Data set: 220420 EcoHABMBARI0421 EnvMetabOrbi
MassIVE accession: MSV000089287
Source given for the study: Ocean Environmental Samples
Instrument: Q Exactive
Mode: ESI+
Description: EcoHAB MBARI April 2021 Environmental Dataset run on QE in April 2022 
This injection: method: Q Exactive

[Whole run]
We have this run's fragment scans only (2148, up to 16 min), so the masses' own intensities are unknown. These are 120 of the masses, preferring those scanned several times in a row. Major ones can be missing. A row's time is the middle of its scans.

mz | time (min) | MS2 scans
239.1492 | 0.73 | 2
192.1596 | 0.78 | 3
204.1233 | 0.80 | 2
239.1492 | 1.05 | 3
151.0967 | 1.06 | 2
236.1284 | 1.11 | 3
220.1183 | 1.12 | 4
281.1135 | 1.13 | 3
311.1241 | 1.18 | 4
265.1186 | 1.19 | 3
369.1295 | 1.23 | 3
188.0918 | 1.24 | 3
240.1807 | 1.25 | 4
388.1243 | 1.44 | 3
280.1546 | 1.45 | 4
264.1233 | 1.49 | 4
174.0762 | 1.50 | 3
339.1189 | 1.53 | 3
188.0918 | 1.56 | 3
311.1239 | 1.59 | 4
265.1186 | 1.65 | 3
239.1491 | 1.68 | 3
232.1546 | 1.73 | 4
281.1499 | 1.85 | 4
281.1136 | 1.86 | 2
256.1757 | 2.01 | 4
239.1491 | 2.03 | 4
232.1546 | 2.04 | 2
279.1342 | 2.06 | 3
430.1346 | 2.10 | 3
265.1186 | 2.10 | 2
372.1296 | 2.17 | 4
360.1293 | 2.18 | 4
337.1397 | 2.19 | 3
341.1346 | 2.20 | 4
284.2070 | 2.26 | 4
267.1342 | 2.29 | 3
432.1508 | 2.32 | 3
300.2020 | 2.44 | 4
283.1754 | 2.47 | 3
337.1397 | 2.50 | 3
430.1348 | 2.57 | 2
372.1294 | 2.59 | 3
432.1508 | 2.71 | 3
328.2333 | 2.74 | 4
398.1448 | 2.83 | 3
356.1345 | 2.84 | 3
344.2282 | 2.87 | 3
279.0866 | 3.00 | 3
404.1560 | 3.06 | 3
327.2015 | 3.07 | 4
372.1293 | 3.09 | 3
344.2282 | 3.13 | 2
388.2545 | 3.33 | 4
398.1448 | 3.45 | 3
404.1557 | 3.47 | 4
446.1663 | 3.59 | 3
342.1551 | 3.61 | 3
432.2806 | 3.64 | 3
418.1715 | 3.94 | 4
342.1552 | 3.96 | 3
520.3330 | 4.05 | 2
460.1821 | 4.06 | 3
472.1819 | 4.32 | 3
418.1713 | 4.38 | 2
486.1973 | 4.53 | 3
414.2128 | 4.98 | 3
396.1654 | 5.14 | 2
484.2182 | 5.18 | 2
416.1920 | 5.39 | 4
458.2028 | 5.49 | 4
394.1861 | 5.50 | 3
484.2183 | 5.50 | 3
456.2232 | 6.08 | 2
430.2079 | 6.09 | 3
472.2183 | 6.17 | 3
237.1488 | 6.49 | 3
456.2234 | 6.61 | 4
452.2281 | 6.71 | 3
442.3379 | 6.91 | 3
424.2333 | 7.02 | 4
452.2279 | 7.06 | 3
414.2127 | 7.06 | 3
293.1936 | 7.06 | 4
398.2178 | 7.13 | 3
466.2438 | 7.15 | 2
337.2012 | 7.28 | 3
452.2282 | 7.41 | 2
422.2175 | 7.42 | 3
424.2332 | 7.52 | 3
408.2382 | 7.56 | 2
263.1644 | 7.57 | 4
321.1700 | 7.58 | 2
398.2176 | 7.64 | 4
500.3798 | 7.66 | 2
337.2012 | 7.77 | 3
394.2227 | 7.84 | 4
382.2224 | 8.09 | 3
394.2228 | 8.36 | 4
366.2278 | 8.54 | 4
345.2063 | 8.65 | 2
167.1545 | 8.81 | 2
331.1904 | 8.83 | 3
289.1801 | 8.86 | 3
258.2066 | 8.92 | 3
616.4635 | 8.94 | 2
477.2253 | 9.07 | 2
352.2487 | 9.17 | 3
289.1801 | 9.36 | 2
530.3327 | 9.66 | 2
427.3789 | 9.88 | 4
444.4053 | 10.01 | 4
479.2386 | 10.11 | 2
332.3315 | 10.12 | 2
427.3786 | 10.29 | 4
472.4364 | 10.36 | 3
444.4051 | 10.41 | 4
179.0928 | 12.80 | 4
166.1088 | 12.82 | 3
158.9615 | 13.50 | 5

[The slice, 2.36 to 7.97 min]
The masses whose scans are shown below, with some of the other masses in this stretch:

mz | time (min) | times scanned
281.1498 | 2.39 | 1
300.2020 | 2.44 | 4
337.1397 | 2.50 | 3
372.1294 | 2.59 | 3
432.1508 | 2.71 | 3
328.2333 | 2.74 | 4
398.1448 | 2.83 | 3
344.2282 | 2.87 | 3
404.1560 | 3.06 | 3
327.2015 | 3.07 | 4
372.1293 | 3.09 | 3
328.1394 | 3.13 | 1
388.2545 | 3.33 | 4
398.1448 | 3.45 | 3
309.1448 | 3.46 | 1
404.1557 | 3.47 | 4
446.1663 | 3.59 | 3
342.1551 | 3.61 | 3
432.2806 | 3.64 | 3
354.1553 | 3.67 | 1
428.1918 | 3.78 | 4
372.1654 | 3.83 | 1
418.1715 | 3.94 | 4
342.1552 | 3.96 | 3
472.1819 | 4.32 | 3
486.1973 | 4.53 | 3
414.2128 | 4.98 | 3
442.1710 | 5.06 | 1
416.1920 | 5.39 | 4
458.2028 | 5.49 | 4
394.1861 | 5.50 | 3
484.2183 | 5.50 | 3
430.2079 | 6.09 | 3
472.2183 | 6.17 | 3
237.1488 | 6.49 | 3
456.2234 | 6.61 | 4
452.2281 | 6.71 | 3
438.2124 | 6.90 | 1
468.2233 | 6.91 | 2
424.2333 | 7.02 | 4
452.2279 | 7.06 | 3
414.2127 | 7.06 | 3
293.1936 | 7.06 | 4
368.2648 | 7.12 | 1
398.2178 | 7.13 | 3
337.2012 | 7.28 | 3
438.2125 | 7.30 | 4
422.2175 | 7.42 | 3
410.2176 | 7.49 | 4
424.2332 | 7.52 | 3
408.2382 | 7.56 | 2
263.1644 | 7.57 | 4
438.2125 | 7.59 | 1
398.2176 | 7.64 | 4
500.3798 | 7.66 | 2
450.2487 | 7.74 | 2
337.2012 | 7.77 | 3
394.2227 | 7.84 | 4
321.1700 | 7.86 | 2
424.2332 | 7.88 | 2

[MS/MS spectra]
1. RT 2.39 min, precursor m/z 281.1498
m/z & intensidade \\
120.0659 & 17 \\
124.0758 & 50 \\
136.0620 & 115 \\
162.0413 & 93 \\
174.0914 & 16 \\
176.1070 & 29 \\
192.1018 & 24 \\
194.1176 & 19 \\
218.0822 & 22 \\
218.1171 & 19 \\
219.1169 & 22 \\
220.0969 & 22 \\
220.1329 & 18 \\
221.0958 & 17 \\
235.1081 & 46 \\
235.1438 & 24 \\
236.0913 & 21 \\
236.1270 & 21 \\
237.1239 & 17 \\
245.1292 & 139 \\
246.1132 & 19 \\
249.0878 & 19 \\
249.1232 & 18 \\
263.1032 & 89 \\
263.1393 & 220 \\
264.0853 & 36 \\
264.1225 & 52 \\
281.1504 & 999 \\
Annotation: Best ion formula, uncertain: C14H21N2O4+. Confidence 0.57.
Assigned peaks: 120.0659 = C4H10NO3+; 124.0758 = C7H10NO+; 174.0914 = C11H12NO+; 176.1070 = C11H14NO+; 192.1018 = C11H14NO2+ (loss of C3H7NO2); 194.1176 = C11H16NO2+ (loss of C3H5NO2); 218.0822 = C12H12NO3+; 218.1171 = C13H16NO2+ (loss of CH5NO2); 220.0969 = C12H14NO3+ (loss of C2H7NO); 220.1329 = C13H18NO2+ (loss of CH3NO2); 235.1081 = C12H15N2O3+ (loss of C2H6O); 235.1438 = C13H19N2O2+ (loss of CH2O2); 236.0913 = C12H14NO4+ (loss of C2H7N); 237.1239 = C12H17N2O3+ (loss of C2H4O); 245.1292 = C14H17N2O2+ (loss of 2 H2O); 246.1132 = C14H16NO3+ (loss of H2O + NH3); 249.1232 = C13H17N2O3+ (loss of CH4O); 263.1393 = C14H19N2O3+ (loss of H2O); 264.1225 = C14H18NO4+ (loss of NH3); 281.1504 = C14H21N2O4+ precursor

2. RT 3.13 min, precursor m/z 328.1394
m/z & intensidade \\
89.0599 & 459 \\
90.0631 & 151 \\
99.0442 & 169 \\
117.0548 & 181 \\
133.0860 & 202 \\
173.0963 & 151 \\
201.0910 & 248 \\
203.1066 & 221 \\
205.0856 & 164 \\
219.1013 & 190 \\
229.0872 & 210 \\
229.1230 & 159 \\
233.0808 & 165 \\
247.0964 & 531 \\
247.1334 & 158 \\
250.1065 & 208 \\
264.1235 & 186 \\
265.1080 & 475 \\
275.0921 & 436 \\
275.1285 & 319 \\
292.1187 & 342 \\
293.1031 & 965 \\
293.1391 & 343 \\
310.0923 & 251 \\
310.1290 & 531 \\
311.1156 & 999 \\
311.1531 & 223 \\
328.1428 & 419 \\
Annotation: Composition C15H22NO7+; not identified further. Confidence 1.00.
Assigned peaks: 89.0599 = C4H9O2+; 99.0442 = C5H7O2+; 117.0548 = C5H9O3+; 133.0860 = C6H13O3+; 173.0963 = C12H13O+; 201.0910 = C13H13O2+; 203.1066 = C13H15O2+; 205.0856 = C12H13O3+; 219.1013 = C13H15O3+; 229.0872 = C14H13O3+; 233.0808 = C13H13O4+; 247.0964 = C14H15O4+; 264.1235 = C14H18NO4+ (loss of CH2O2 + H2O); 265.1080 = C14H17O5+ (loss of CH5NO2); 275.0921 = C15H15O5+ (loss of 2 H2O + NH3); 292.1187 = C15H18NO5+ (loss of 2 H2O); 293.1031 = C15H17O6+ (loss of H2O + NH3); 310.1290 = C15H20NO6+ (loss of H2O); 328.1428 = C15H22NO7+ precursor

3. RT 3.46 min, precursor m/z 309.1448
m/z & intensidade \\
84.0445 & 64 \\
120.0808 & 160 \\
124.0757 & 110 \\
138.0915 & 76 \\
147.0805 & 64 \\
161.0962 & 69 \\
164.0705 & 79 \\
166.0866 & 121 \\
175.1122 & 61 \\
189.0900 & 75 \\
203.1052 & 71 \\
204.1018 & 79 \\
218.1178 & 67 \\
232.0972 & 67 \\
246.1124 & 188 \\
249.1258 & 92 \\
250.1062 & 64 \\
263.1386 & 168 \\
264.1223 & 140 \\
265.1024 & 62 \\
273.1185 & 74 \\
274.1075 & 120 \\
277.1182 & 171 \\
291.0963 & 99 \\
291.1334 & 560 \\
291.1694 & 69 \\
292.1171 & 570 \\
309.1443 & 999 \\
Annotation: Composition C15H21N2O5+; not identified further. Confidence 0.99.
Assigned peaks: 84.0445 = C4H6NO+; 120.0808 = C8H10N+; 124.0757 = C7H10NO+; 138.0915 = C8H12NO+; 147.0805 = C10H11O+; 161.0962 = C11H13O+; 164.0705 = C9H10NO2+; 166.0866 = C9H12NO2+; 175.1122 = C12H15O+; 204.1018 = C12H14NO2+; 218.1178 = C13H16NO2+ (loss of C2H5NO3); 232.0972 = C13H14NO3+ (loss of C2H7NO2); 246.1124 = C14H16NO3+ (loss of CH5NO2); 263.1386 = C14H19N2O3+ (loss of CH2O2); 274.1075 = C15H16NO4+ (loss of H2O + NH3); 277.1182 = C14H17N2O4+ (loss of CH4O); 291.1334 = C15H19N2O4+ (loss of H2O); 309.1443 = C15H21N2O5+ precursor

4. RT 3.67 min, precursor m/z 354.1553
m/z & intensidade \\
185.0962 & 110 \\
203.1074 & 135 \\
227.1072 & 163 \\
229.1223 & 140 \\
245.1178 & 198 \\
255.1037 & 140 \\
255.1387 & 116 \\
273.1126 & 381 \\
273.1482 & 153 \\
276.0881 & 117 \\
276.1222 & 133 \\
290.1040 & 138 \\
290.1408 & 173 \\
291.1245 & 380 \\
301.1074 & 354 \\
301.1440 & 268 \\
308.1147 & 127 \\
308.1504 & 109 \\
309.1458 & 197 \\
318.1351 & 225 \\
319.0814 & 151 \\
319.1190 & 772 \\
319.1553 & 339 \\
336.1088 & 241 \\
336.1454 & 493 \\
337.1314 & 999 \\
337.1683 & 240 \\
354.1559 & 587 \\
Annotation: Composition C17H24NO7+; not identified further.

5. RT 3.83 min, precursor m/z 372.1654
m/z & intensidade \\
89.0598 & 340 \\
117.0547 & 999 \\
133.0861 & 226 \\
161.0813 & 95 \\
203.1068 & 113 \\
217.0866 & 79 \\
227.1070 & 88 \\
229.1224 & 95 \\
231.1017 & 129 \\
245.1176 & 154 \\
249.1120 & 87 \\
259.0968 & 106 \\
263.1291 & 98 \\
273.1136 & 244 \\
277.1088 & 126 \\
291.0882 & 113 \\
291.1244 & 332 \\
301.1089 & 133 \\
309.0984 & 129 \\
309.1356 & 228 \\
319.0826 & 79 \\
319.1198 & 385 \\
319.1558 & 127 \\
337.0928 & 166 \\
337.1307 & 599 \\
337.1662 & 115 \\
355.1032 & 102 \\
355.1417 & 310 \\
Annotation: Likely formula C17H22O8 ([M+NH4]+, ion C17H26NO8+).

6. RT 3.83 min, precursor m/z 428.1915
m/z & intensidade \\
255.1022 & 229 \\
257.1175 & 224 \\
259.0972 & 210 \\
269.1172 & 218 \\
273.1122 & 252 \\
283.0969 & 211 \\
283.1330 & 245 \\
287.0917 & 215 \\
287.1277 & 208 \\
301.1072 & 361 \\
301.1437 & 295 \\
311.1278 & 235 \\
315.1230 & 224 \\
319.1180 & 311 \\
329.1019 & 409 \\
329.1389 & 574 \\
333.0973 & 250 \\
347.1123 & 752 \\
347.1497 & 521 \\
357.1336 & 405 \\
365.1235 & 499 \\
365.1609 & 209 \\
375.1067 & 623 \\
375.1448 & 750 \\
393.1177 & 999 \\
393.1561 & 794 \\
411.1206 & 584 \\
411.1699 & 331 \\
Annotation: Likely formula C20H26O9 ([M+NH4]+, ion C20H30NO9+). Confidence 0.97.
Assigned peaks: 269.1172 = C17H17O3+; 283.0969 = C17H15O4+; 283.1330 = C18H19O3+; 287.1277 = C17H19O4+; 301.1072 = C17H17O5+; 301.1437 = C18H21O4+; 311.1278 = C19H19O4+; 315.1230 = C18H19O5+; 319.1180 = C17H19O6+; 329.1019 = C18H17O6+; 329.1389 = C19H21O5+; 333.0973 = C17H17O7+; 347.1123 = C18H19O7+; 347.1497 = C19H23O6+; 357.1336 = C20H21O6+; 365.1235 = C18H21O8+; 365.1609 = C19H25O7+ (loss of CH5NO2); 375.1448 = C20H23O7+ (loss of 2 H2O + NH3); 393.1561 = C20H25O8+ (loss of H2O + NH3)

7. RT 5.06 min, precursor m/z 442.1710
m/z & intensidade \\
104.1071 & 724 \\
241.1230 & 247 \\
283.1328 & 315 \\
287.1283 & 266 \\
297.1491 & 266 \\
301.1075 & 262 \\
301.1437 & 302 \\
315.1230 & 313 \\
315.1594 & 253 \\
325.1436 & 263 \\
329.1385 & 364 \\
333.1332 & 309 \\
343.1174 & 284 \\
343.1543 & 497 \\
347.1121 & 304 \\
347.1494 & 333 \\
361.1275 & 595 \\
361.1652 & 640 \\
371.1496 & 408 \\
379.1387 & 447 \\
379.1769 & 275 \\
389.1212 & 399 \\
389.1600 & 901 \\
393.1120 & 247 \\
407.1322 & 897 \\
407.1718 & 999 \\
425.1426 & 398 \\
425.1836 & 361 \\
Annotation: Composition C20H28NO10+; not identified further.

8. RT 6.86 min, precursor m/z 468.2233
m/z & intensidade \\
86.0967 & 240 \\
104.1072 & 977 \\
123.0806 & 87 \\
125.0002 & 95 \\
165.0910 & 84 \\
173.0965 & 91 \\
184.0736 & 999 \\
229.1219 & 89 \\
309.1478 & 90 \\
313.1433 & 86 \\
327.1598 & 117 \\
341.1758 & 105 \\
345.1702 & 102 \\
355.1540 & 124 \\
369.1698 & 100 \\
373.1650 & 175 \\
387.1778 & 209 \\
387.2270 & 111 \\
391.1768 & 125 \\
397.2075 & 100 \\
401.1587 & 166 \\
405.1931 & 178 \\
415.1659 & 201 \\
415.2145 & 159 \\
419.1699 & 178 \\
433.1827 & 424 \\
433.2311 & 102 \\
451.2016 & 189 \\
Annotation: Fragments with one fitting formula: 123.0806 C8H11O+, 104.1072 C5H14NO+, 86.0967 C5H12N+. Possible markers: 104.1072 (choline). No confident formula. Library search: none.

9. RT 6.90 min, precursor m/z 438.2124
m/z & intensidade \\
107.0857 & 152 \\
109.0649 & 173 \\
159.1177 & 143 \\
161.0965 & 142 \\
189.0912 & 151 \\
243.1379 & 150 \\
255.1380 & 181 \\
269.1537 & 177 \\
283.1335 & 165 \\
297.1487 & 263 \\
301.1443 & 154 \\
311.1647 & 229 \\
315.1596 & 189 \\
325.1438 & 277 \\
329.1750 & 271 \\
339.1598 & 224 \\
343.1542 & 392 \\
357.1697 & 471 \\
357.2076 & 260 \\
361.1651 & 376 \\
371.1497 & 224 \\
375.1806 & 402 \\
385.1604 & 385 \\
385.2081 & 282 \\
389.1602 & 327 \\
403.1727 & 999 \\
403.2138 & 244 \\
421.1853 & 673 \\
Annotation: Likely formula C22H28O8 ([M+NH4]+, ion C22H32NO8+). Confidence 0.97.
Assigned peaks: 107.0857 = C8H11+; 109.0649 = C7H9O+; 159.1177 = C12H15+; 161.0965 = C11H13O+; 189.0912 = C12H13O2+; 243.1379 = C16H19O2+; 255.1380 = C17H19O2+; 269.1537 = C18H21O2+; 297.1487 = C19H21O3+; 301.1443 = C18H21O4+; 311.1647 = C20H23O3+; 315.1596 = C19H23O4+; 325.1438 = C20H21O4+; 329.1750 = C20H25O4+; 339.1598 = C21H23O4+; 343.1542 = C20H23O5+; 357.1697 = C21H25O5+; 361.1651 = C20H25O6+ (loss of C2H7NO2); 371.1497 = C21H23O6+; 375.1806 = C21H27O6+ (loss of CH5NO2); 389.1602 = C21H25O7+; 421.1853 = C22H29O8+ (loss of NH3)

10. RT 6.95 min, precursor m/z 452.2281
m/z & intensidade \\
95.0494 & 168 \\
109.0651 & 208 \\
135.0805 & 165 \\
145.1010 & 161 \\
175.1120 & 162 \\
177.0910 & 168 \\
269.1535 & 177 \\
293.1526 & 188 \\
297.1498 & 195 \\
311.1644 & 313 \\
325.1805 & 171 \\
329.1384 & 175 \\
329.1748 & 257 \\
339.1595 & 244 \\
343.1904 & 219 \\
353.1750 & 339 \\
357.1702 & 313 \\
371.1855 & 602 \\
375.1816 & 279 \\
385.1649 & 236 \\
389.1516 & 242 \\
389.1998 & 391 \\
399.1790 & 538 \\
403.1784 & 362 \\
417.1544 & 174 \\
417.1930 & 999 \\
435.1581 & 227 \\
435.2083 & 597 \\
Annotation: Likely formula C23H30O8 ([M+NH4]+, ion C23H34NO8+). Confidence 0.95.
Assigned peaks: 95.0494 = C6H7O+; 109.0651 = C7H9O+; 135.0805 = C9H11O+; 145.1010 = C11H13+; 175.1120 = C12H15O+; 177.0910 = C11H13O2+; 269.1535 = C18H21O2+; 311.1644 = C20H23O3+; 325.1805 = C21H25O3+; 329.1748 = C20H25O4+; 339.1595 = C21H23O4+; 343.1904 = C21H27O4+; 353.1750 = C22H25O4+; 357.1702 = C21H25O5+; 371.1855 = C22H27O5+; 375.1816 = C21H27O6+ (loss of C2H7NO2); 385.1649 = C22H25O6+

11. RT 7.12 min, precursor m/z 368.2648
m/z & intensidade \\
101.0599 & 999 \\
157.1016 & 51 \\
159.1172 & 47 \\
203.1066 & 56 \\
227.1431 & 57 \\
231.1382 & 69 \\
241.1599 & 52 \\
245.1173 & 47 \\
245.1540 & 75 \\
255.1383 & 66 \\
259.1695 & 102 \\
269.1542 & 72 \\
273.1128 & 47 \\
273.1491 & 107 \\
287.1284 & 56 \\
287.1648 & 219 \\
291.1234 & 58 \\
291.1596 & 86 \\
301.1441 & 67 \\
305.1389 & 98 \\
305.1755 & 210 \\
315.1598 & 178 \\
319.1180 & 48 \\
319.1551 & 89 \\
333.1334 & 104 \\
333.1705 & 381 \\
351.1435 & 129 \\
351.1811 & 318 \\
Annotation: Likely formula C17H34O7 ([M+NH4]+, ion C17H38NO7+). Some main peaks are unassigned, so the spectrum may be mixed.

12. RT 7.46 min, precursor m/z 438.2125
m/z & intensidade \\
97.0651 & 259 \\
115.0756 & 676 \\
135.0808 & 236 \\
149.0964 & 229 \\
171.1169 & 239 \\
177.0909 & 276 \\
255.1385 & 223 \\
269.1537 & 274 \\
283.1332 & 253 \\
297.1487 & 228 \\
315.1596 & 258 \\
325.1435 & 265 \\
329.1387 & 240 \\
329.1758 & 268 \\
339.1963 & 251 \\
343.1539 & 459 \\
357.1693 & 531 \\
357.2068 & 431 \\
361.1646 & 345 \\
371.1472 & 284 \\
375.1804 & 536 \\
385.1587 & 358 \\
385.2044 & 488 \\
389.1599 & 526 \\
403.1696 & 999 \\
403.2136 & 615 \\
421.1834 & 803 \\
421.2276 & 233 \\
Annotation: Likely formula C22H28O8 ([M+NH4]+, ion C22H32NO8+). Confidence 0.92.
Assigned peaks: 97.0651 = C6H9O+; 115.0756 = C6H11O2+; 135.0808 = C9H11O+; 149.0964 = C10H13O+; 171.1169 = C13H15+; 177.0909 = C11H13O2+; 255.1385 = C17H19O2+; 269.1537 = C18H21O2+; 297.1487 = C19H21O3+; 315.1596 = C19H23O4+; 325.1435 = C20H21O4+; 329.1387 = C19H21O5+; 329.1758 = C20H25O4+; 343.1539 = C20H23O5+; 357.1693 = C21H25O5+; 361.1646 = C20H25O6+ (loss of C2H7NO2); 375.1804 = C21H27O6+ (loss of CH5NO2); 389.1599 = C21H25O7+

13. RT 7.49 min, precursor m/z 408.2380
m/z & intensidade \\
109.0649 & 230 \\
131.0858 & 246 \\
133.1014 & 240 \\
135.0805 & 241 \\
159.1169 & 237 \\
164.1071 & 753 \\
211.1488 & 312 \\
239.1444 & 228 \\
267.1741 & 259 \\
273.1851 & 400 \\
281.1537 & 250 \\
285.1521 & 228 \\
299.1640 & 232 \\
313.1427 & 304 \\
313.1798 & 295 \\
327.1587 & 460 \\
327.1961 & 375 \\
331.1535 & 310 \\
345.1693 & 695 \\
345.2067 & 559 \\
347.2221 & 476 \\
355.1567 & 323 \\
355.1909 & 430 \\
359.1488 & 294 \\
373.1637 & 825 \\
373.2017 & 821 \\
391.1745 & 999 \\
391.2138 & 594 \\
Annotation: Composition C22H34NO6+; not identified further. Confidence 0.93.
Assigned peaks: 109.0649 = C7H9O+; 131.0858 = C10H11+; 133.1014 = C10H13+; 135.0805 = C9H11O+; 159.1169 = C12H15+; 164.1071 = C10H14NO+; 211.1488 = C16H19+; 267.1741 = C19H23O+; 273.1851 = C18H25O2+; 281.1537 = C19H21O2+; 299.1640 = C19H23O3+; 313.1798 = C20H25O3+; 327.1587 = C20H23O4+; 327.1961 = C21H27O3+; 331.1535 = C19H23O5+; 345.1693 = C20H25O5+; 345.2067 = C21H29O4+ (loss of CH5NO2); 347.2221 = C21H31O4+ (loss of CH3NO2); 355.1909 = C22H27O4+ (loss of 2 H2O + NH3); 373.2017 = C22H29O5+ (loss of H2O + NH3)

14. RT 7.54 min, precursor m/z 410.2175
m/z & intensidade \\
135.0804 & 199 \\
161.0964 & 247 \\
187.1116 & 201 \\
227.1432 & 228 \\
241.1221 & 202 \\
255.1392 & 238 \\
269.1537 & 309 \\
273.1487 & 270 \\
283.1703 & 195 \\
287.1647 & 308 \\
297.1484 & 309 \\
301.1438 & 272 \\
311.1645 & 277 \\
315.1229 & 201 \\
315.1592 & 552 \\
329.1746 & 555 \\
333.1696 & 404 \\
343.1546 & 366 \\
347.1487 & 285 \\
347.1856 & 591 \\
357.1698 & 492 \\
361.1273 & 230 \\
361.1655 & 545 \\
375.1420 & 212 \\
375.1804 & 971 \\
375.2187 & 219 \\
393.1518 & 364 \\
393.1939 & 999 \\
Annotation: Likely formula C21H28O7 ([M+NH4]+, ion C21H32NO7+). Confidence 0.95.
Assigned peaks: 135.0804 = C9H11O+; 161.0964 = C11H13O+; 187.1116 = C13H15O+; 227.1432 = C16H19O+; 269.1537 = C18H21O2+; 273.1487 = C17H21O3+; 283.1703 = C19H23O2+; 287.1647 = C18H23O3+; 297.1484 = C19H21O3+; 301.1438 = C18H21O4+; 311.1645 = C20H23O3+; 315.1229 = C18H19O5+; 315.1592 = C19H23O4+; 329.1746 = C20H25O4+; 333.1696 = C19H25O5+ (loss of C2H7NO2); 343.1546 = C20H23O5+; 347.1487 = C19H23O6+; 347.1856 = C20H27O5+ (loss of CH5NO2); 357.1698 = C21H25O5+ (loss of 2 H2O + NH3); 361.1655 = C20H25O6+; 375.1804 = C21H27O6+ (loss of H2O + NH3)

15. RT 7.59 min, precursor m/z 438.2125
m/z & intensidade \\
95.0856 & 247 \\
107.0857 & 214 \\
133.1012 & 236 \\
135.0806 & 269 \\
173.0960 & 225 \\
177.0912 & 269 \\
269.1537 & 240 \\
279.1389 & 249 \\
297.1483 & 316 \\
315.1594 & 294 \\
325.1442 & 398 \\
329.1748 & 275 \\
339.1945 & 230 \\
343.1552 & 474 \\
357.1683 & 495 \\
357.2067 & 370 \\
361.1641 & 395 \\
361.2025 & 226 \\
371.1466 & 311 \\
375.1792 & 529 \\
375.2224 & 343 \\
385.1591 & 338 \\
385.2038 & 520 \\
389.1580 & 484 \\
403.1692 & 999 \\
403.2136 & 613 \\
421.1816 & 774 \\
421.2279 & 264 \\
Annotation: Likely formula C22H28O8 ([M+NH4]+, ion C22H32NO8+). This scan alone may not settle the call. Confidence 0.92.
Assigned peaks: 95.0856 = C7H11+; 107.0857 = C8H11+; 133.1012 = C10H13+; 135.0806 = C9H11O+; 173.0960 = C12H13O+; 177.0912 = C11H13O2+; 269.1537 = C18H21O2+; 279.1389 = C19H19O2+; 297.1483 = C19H21O3+; 315.1594 = C19H23O4+; 325.1442 = C20H21O4+; 329.1748 = C20H25O4+; 343.1552 = C20H23O5+; 361.1641 = C20H25O6+ (loss of C2H7NO2); 361.2025 = C21H29O5+ (loss of CH3NO3)

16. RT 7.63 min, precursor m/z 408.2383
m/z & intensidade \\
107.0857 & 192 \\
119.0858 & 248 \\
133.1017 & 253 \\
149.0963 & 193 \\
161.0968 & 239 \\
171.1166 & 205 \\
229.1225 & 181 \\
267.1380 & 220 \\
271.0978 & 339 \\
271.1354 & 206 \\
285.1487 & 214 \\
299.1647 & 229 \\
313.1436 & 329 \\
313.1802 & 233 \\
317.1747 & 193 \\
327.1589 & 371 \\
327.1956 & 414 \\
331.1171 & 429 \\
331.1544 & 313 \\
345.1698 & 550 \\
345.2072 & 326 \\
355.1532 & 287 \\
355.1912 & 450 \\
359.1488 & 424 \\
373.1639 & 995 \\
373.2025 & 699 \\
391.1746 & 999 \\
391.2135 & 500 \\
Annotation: Likely formula C22H30O6 ([M+NH4]+, ion C22H34NO6+). Confidence 0.91.
Assigned peaks: 107.0857 = C8H11+; 119.0858 = C9H11+; 133.1017 = C10H13+; 149.0963 = C10H13O+; 161.0968 = C11H13O+; 171.1166 = C13H15+; 229.1225 = C15H17O2+; 299.1647 = C19H23O3+; 313.1436 = C19H21O4+; 313.1802 = C20H25O3+; 317.1747 = C19H25O4+ (loss of C3H9NO2); 327.1589 = C20H23O4+; 327.1956 = C21H27O3+; 331.1544 = C19H23O5+; 345.1698 = C20H25O5+; 345.2072 = C21H29O4+ (loss of CH5NO2); 355.1912 = C22H27O4+ (loss of 2 H2O + NH3); 373.2025 = C22H29O5+ (loss of H2O + NH3)

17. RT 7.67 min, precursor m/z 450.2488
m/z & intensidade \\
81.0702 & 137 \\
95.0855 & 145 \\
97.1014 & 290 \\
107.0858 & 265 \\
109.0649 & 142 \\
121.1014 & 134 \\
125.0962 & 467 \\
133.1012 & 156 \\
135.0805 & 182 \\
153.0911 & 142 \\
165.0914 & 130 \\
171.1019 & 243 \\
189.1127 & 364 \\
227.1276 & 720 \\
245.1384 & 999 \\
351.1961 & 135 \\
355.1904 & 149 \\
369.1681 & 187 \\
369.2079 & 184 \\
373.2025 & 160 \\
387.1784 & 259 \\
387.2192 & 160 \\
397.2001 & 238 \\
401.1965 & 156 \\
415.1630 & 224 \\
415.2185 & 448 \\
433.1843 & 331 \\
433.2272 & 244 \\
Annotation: Likely formula C24H32O7 ([M+NH4]+, ion C24H36NO7+). Confidence 0.81.
Assigned peaks: 81.0702 = C6H9+; 95.0855 = C7H11+; 97.1014 = C7H13+; 107.0858 = C8H11+; 109.0649 = C7H9O+; 121.1014 = C9H13+; 125.0962 = C8H13O+; 133.1012 = C10H13+; 135.0805 = C9H11O+; 153.0911 = C9H13O2+; 165.0914 = C10H13O2+; 171.1019 = C9H15O3+; 189.1127 = C9H17O4+; 227.1276 = C12H19O4+; 245.1384 = C12H21O5+; 351.1961 = C23H27O3+; 355.1904 = C22H27O4+; 373.2025 = C22H29O5+ (loss of C2H7NO2); 401.1965 = C23H29O6+

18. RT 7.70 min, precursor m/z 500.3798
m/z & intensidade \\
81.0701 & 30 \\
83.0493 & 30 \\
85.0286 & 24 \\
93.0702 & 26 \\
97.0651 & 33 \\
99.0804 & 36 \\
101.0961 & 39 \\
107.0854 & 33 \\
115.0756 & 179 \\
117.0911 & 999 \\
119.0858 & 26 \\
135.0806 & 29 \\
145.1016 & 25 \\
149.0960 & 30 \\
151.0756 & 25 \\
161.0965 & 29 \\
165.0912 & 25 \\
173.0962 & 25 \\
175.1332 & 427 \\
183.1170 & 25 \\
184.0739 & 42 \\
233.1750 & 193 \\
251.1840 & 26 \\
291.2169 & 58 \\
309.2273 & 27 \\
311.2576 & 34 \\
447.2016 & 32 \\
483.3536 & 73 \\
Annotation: Likely PPG (8), CC(O)COC(C)COC(C)COC(C)COC(C)COC(C)COC(C)COC(C)CO (C24H50O9, [M+NH4]+). Confidence 0.75. Likely class: Organooxygen compounds.
Ranked candidates for C24H50O9 [M+NH4]+: PPG (8), CC(O)COC(C)COC(C)COC(C)COC(C)COC(C)COC(C)COC(C)CO, p=75%; OCCCOCCCOCCCOCCCOCCCOCCCOCCCOCCCO, p=5%; CC(O)COC(C)COC(C)COC(C)COCC(C)OCC(C)OCC(C)OCC(C)O, p=4%; something else, p=16%
Assigned peaks: 115.0756 = C6H11O2+; 117.0911 = C6H13O2+; 175.1332 = C9H19O3+; 233.1750 = C12H25O4+; 483.3536 = C24H51O9+ (loss of NH3)

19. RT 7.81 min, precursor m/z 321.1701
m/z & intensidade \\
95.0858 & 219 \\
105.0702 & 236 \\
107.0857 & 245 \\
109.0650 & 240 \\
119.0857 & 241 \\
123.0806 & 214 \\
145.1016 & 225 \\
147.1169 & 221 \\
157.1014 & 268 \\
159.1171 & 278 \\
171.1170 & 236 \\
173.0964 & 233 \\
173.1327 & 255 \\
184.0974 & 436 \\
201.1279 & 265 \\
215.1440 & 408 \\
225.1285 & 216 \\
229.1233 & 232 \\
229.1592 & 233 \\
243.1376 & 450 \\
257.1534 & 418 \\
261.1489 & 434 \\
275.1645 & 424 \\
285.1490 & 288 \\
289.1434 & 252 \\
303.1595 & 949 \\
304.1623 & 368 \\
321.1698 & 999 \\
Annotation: Likely formula C18H24O5 ([M+H]+, ion C18H25O5+). Confidence 0.83.
Assigned peaks: 95.0858 = C7H11+; 105.0702 = C8H9+; 107.0857 = C8H11+; 109.0650 = C7H9O+; 119.0857 = C9H11+; 123.0806 = C8H11O+; 145.1016 = C11H13+; 147.1169 = C11H15+; 157.1014 = C12H13+; 159.1171 = C12H15+; 171.1170 = C13H15+; 173.0964 = C12H13O+; 173.1327 = C13H17+; 201.1279 = C14H17O+; 215.1440 = C15H19O+; 225.1285 = C16H17O+; 229.1233 = C15H17O2+ (loss of C3H8O3); 229.1592 = C16H21O+ (loss of C2H4O4); 243.1376 = C16H19O2+ (loss of C2H6O3); 257.1534 = C17H21O2+ (loss of CH2O2 + H2O); 261.1489 = C16H21O3+ (loss of C2H4O2); 275.1645 = C17H23O3+ (loss of CH2O2); 285.1490 = C18H21O3+ (loss of 2 H2O); 289.1434 = C17H21O4+ (loss of CH4O); 303.1595 = C18H23O4+ (loss of H2O); 321.1698 = C18H25O5+ precursor

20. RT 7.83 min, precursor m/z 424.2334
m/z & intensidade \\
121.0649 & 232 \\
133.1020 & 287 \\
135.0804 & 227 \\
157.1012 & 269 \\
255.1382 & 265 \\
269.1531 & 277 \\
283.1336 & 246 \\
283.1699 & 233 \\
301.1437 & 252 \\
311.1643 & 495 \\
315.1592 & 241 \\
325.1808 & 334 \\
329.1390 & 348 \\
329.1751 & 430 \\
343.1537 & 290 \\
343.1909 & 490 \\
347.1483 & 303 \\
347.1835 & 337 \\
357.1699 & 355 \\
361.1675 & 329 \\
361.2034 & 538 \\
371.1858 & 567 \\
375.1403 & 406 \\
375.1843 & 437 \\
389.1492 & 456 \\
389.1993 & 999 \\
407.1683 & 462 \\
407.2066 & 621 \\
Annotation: Likely formula C22H30O7 ([M+NH4]+, ion C22H34NO7+). Confidence 0.95.
Assigned peaks: 121.0649 = C8H9O+; 133.1020 = C10H13+; 135.0804 = C9H11O+; 157.1012 = C12H13+; 283.1699 = C19H23O2+; 311.1643 = C20H23O3+; 315.1592 = C19H23O4+; 325.1808 = C21H25O3+; 329.1390 = C19H21O5+; 329.1751 = C20H25O4+; 343.1537 = C20H23O5+; 343.1909 = C21H27O4+; 357.1699 = C21H25O5+; 371.1858 = C22H27O5+ (loss of 2 H2O + NH3); 407.2066 = C22H31O7+ (loss of NH3)

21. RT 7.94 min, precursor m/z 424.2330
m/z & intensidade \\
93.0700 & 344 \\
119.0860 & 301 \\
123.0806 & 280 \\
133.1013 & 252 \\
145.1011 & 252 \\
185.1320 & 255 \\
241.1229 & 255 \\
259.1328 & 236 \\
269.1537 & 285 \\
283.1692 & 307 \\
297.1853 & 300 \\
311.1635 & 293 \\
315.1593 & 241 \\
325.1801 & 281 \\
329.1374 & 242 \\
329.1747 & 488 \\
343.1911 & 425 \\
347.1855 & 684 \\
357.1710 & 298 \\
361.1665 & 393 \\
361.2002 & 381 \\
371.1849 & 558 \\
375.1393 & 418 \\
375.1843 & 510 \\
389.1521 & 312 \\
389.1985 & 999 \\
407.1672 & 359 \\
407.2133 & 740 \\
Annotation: Likely formula C22H30O7 ([M+NH4]+, ion C22H34NO7+). Confidence 0.94.
Assigned peaks: 93.0700 = C7H9+; 119.0860 = C9H11+; 123.0806 = C8H11O+; 133.1013 = C10H13+; 145.1011 = C11H13+; 185.1320 = C14H17+; 259.1328 = C16H19O3+; 283.1692 = C19H23O2+; 297.1853 = C20H25O2+; 315.1593 = C19H23O4+; 325.1801 = C21H25O3+; 329.1747 = C20H25O4+; 343.1911 = C21H27O4+; 347.1855 = C20H27O5+ (loss of C2H7NO2); 357.1710 = C21H25O5+; 371.1849 = C22H27O5+ (loss of 2 H2O + NH3)

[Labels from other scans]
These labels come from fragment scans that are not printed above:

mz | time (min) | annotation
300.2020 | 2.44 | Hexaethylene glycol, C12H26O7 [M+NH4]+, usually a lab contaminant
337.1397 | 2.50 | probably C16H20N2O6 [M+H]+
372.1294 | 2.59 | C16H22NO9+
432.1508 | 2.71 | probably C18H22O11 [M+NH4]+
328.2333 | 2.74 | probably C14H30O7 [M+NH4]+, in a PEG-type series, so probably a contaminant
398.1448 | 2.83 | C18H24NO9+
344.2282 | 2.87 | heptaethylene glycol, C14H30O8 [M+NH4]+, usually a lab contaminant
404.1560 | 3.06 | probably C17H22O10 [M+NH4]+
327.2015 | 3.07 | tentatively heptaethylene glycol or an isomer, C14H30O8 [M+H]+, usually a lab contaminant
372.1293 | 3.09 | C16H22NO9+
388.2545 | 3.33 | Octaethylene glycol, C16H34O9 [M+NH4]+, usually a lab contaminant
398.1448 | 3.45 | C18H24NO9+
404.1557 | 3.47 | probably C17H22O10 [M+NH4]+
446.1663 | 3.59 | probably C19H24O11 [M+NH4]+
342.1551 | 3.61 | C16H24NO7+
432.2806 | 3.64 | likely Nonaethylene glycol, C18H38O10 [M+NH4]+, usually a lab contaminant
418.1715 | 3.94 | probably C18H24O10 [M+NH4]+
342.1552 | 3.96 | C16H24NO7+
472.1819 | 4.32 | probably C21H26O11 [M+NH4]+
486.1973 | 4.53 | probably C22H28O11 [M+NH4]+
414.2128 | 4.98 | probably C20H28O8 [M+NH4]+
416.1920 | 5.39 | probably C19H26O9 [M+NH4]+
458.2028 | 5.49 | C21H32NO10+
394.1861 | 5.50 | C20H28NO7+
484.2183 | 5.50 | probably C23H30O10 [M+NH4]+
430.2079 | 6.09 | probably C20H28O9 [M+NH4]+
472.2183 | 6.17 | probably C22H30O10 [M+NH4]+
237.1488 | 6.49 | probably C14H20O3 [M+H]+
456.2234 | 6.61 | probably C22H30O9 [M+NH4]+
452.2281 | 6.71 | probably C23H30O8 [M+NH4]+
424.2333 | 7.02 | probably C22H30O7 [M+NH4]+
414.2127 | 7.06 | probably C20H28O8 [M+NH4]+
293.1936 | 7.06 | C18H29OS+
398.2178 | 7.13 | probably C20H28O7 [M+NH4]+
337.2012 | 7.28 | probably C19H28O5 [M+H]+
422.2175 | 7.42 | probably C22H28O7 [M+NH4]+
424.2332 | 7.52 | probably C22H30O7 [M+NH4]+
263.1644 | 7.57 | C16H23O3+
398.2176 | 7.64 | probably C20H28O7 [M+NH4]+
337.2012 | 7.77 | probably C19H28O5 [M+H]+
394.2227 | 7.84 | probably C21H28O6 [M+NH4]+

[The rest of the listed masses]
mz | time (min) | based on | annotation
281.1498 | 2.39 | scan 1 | tentatively C14H21N2O4+
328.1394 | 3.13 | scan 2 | C15H22NO7+
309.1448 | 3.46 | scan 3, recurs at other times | C15H21N2O5+ (perhaps background, or a peak's tail)
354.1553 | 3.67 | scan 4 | probably C17H24NO7+
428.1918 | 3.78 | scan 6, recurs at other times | probably C20H26O9 [M+NH4]+ (perhaps background, or a peak's tail)
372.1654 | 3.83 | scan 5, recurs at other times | probably C17H22O8 [M+NH4]+ (perhaps background, or a peak's tail)
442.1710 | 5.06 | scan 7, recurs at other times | probably C20H28NO10+ (perhaps background, or a peak's tail)
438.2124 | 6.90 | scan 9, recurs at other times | probably C22H28O8 [M+NH4]+ (perhaps background, or a peak's tail)
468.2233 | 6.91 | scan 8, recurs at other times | no label (perhaps background, or a peak's tail)
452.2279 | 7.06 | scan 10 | probably C23H30O8 [M+NH4]+
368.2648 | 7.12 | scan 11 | probably C17H34O7 [M+NH4]+ (the spectrum may be mixed)
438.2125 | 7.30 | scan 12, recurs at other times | probably C22H28O8 [M+NH4]+ (perhaps background, or a peak's tail)
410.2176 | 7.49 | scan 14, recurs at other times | probably C21H28O7 [M+NH4]+ (perhaps background, or a peak's tail)
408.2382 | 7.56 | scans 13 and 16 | probably C22H30O6 [M+NH4]+
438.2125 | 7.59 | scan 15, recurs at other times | probably C22H28O8 [M+NH4]+ (perhaps background, or a peak's tail)
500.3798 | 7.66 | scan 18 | likely PPG (8), C24H50O9 [M+NH4]+, usually a lab contaminant
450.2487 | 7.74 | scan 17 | probably C24H32O7 [M+NH4]+
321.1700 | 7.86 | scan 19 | probably C18H24O5 [M+H]+
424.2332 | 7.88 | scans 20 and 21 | probably C22H30O7 [M+NH4]+